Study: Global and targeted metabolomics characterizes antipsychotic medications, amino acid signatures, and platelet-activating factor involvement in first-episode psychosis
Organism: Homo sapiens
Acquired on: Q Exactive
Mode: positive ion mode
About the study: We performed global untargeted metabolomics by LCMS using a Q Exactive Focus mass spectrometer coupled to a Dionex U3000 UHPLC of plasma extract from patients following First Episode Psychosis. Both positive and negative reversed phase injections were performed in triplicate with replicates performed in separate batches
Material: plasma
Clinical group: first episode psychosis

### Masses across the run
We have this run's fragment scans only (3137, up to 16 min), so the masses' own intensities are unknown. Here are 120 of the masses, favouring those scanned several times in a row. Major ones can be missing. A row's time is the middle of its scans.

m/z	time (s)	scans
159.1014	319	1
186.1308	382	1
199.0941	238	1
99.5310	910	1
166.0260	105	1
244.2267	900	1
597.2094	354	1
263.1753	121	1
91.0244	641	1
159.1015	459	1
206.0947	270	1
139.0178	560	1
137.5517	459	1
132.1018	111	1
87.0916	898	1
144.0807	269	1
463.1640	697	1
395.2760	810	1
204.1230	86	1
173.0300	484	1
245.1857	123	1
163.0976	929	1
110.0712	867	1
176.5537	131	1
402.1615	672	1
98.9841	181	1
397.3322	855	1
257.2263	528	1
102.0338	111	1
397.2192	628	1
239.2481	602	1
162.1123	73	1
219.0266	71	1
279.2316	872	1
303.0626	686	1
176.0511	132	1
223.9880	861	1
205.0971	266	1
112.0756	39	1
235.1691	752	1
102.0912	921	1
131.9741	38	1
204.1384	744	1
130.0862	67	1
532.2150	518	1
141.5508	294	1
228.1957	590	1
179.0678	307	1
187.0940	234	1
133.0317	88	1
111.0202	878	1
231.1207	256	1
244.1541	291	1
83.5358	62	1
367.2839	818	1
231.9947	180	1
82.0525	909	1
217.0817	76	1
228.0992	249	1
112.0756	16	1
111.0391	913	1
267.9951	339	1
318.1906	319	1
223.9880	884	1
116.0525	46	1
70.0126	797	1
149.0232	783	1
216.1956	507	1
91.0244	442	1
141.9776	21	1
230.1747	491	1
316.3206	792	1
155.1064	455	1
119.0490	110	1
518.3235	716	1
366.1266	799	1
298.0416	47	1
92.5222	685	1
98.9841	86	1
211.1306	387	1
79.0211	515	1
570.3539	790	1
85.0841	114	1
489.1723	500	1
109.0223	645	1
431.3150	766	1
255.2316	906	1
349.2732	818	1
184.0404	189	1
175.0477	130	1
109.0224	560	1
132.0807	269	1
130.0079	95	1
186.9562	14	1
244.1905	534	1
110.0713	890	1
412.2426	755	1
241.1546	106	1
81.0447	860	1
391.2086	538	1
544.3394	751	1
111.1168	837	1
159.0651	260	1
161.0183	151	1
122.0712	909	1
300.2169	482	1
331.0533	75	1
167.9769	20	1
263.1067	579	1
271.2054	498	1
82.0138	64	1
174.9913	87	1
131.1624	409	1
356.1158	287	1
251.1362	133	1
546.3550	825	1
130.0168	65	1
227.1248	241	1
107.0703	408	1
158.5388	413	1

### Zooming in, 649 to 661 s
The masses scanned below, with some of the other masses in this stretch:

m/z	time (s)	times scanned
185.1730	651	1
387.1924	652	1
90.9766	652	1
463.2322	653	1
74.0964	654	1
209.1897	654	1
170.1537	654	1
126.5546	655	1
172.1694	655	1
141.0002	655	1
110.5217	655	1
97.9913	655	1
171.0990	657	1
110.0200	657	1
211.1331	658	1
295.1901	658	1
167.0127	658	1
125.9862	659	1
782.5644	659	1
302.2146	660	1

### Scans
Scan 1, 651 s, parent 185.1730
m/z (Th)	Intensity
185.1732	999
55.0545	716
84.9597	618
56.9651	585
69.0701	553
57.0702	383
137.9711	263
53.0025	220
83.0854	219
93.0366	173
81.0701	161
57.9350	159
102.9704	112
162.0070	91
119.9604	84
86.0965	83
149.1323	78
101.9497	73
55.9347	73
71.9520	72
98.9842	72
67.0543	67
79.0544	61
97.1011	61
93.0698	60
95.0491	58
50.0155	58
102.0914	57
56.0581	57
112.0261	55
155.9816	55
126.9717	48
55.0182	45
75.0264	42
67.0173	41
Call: Ion formula probably C11H22NO+. The selected precursor is its M+1 isotope peak. (p = 0.63)

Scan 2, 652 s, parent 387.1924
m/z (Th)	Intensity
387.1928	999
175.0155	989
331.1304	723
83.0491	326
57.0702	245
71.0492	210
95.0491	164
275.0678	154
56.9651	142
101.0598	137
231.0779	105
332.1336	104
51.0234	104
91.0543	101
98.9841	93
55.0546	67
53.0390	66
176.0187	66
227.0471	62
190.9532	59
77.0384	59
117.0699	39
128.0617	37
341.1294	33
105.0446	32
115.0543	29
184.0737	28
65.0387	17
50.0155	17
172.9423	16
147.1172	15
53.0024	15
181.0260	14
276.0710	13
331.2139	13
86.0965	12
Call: Ion formula probably C21H27N2O5+. (p = 0.75).
Peak formulas, by exact mass:
m/z 51.0234 C4H3+
m/z 53.0390 C4H5+
m/z 55.0546 C4H7+
m/z 57.0702 C4H9+
m/z 71.0492 C4H7O+
m/z 77.0384 C6H5+
m/z 83.0491 C5H7O+
m/z 91.0543 C7H7+
m/z 95.0491 C6H7O+
m/z 101.0598 C5H9O2+
m/z 231.0779 C12H11N2O3+
m/z 275.0678 C13H11N2O5+
m/z 331.1304 C17H19N2O5+
m/z 387.1928 precursor

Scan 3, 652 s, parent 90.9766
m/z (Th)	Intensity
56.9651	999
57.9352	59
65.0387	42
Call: Reads as salt cluster ion. (p = 0.80)

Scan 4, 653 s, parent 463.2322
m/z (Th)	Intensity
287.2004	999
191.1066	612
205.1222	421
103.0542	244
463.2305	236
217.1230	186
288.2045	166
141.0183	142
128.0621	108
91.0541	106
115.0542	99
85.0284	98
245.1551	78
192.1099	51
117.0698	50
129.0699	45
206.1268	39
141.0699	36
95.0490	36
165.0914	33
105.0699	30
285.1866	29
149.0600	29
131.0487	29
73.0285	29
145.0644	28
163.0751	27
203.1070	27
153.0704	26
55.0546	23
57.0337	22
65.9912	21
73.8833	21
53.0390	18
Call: The ion is C25H35O8+. (p = 0.91).
Peak formulas, by exact mass:
m/z 85.0284 C4H5O2+
m/z 91.0541 C7H7+
m/z 103.0542 C8H7+
m/z 115.0542 C9H7+
m/z 117.0698 C9H9+
m/z 128.0621 C10H8+•
m/z 129.0699 C10H9+
m/z 141.0183 C6H5O4+
m/z 191.1066 C12H15O2+
m/z 205.1222 C13H17O2+
m/z 217.1230 C14H17O2+
m/z 245.1551 C16H21O2+
m/z 287.2004 C19H27O2+
m/z 463.2305 precursor

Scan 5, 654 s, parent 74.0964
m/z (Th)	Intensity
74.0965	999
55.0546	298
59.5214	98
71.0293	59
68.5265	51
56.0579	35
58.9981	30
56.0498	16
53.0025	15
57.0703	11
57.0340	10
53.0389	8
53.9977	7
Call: Ion formula probably C4H12N+.

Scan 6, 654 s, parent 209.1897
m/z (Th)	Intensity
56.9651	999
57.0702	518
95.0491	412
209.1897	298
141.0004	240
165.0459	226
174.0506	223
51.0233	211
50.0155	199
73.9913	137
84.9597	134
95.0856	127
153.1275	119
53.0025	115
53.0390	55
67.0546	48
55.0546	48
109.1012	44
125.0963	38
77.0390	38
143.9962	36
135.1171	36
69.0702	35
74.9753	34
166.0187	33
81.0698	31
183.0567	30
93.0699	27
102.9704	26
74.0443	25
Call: Likely formula C14H24O ([M+H]+, ion C14H25O+).

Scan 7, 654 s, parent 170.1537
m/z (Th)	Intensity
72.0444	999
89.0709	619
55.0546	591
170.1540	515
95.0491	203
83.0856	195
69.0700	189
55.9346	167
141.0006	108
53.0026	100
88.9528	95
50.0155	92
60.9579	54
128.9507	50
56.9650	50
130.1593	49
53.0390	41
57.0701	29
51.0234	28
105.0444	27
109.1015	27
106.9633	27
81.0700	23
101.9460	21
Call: Likely formula C10H19NO ([M+H]+, ion C10H20NO+). (p = 0.80).
Peak formulas, by exact mass:
m/z 53.0026 C3HO+
m/z 53.0390 C4H5+
m/z 55.0546 C4H7+
m/z 69.0700 C5H9+
m/z 72.0444 C3H6NO+
m/z 83.0856 C6H11+
m/z 170.1540 precursor

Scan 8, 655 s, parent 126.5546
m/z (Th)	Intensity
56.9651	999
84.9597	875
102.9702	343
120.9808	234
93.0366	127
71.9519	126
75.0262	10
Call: Reads as inorganic or metal-containing ion. (p = 0.80)

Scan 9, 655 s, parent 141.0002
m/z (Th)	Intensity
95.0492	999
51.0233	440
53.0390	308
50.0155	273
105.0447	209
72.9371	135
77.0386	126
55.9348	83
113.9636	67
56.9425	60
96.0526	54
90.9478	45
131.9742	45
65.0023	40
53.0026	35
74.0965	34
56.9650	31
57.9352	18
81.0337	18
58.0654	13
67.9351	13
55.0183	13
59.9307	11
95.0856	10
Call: The ion is C6H5O2S+. Some main peaks are unassigned, so the spectrum may be mixed.

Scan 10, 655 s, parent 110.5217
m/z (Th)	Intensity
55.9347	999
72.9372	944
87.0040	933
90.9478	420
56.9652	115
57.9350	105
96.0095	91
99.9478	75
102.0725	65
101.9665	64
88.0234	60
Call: Reads as inorganic or metal-containing ion. (p = 0.80)

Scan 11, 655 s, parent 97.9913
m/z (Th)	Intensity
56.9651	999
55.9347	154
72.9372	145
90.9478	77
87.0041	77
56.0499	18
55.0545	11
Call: Reads as inorganic or metal-containing ion. (p = 0.80)

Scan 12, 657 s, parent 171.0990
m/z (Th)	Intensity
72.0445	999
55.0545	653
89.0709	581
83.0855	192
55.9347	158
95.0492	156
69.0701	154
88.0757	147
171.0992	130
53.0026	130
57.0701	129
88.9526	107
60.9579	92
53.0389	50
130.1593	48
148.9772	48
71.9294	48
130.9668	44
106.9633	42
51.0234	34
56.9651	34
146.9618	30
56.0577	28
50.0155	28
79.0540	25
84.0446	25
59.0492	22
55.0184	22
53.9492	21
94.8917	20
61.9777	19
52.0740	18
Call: By mass alone: 57.0701 C4H9+.

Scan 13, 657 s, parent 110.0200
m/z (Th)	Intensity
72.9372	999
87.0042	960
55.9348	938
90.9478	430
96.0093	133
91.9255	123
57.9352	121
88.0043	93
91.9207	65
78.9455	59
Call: Reads as inorganic or metal-containing ion. (p = 0.80)

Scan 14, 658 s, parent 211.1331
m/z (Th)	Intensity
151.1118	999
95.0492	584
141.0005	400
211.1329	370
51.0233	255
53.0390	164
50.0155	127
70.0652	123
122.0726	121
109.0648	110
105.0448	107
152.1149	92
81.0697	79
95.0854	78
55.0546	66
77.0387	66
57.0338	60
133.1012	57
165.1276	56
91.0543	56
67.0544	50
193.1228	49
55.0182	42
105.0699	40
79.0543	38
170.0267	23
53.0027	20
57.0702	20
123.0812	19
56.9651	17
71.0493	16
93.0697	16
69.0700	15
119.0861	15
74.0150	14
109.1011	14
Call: Mass differences fit C2H4O2 to 151.1118. By mass alone: 133.1012 C10H13+, 95.0854 C7H11+, 91.0543 C7H7+, 81.0697 C6H9+, 77.0387 C6H5+, 67.0544 C5H7+, 57.0338 C3H5O+, 55.0546 C4H7+, 53.0390 C4H5+, 51.0233 C4H3+.

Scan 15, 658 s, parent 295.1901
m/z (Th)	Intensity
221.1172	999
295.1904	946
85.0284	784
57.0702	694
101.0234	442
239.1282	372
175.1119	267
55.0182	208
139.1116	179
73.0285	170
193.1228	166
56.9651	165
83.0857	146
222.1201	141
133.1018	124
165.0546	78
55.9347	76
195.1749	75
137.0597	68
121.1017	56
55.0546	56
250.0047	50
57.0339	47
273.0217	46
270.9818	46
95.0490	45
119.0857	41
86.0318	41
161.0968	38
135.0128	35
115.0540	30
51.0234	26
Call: Likely formula C17H26O4 ([M+H]+, ion C17H27O4+). (p = 0.86).
Peak formulas, by exact mass:
m/z 55.0182 C3H3O+
m/z 55.0546 C4H7+
m/z 57.0339 C3H5O+
m/z 57.0702 C4H9+
m/z 73.0285 C3H5O2+
m/z 83.0857 C6H11+
m/z 85.0284 C4H5O2+
m/z 95.0490 C6H7O+
m/z 101.0234 C4H5O3+
m/z 119.0857 C9H11+
m/z 121.1017 C9H13+
m/z 133.1018 C10H13+
m/z 137.0597 C8H9O2+
m/z 139.1116 C9H15O+
m/z 165.0546 C9H9O3+
m/z 175.1119 C12H15O+
m/z 193.1228 C12H17O2+
m/z 195.1749 C13H23O+
m/z 221.1172 C13H17O3+
m/z 239.1282 C13H19O4+
m/z 295.1904 precursor

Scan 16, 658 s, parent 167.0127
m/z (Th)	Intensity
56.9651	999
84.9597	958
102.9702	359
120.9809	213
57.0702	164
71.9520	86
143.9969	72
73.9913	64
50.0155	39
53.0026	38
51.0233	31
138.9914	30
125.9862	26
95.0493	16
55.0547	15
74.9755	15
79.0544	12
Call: Reads as inorganic or metal-containing ion. (p = 0.80)

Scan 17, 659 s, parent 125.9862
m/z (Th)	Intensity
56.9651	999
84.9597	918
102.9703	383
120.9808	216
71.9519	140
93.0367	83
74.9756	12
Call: Reads as inorganic or metal-containing ion. (p = 0.80)

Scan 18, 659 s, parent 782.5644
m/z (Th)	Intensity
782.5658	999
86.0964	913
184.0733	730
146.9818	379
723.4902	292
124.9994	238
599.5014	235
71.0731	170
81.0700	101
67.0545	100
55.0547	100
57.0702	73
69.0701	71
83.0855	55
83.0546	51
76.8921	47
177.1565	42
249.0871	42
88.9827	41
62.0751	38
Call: Likely formula C42H82NO8P ([M+Na]+, ion C42H82NNaO8P+). (p = 0.72). Class: Glycerophospholipids.
Peak formulas, by exact mass:
m/z 55.0547 C4H7+
m/z 57.0702 C4H9+
m/z 67.0545 C5H7+
m/z 69.0701 C5H9+
m/z 81.0700 C6H9+
m/z 83.0855 C6H11+
m/z 86.0964 C5H12N+
m/z 146.9818 C2H5NaO4P+
m/z 723.4902 C39H73NaO8P+
m/z 782.5658 precursor

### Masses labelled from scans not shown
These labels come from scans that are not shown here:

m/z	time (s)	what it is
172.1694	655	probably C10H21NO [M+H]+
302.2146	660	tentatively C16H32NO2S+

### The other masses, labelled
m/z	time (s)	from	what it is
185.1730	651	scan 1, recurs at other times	perhaps an isotope peak of C11H22NO+ (perhaps background, or a peak's tail)
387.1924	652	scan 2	tentatively C21H27N2O5+
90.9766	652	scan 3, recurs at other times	probably a salt cluster ion (perhaps background, or a peak's tail)
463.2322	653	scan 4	C25H35O8+
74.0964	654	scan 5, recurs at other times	tentatively C4H12N+ (perhaps background, or a peak's tail)
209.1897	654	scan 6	probably C14H24O [M+H]+
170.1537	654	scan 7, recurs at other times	probably C10H19NO [M+H]+ (perhaps background, or a peak's tail)
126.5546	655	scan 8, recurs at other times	probably an inorganic or metal-containing ion (perhaps background, or a peak's tail)
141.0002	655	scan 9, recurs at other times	probably C6H5O2S+ (the spectrum may be mixed) (perhaps background, or a peak's tail)
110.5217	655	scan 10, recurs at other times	probably an inorganic or metal-containing ion (perhaps background, or a peak's tail)
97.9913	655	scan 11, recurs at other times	probably an inorganic or metal-containing ion (perhaps background, or a peak's tail)
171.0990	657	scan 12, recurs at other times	unassigned (perhaps background, or a peak's tail)
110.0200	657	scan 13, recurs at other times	probably an inorganic or metal-containing ion (perhaps background, or a peak's tail)
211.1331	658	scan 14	unassigned
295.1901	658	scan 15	probably C17H26O4 [M+H]+
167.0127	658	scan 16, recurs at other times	probably an inorganic or metal-containing ion (perhaps background, or a peak's tail)
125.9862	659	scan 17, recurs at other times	probably an inorganic or metal-containing ion (perhaps background, or a peak's tail)
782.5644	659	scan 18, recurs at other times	probably C42H82NO8P [M+Na]+ (perhaps background, or a peak's tail)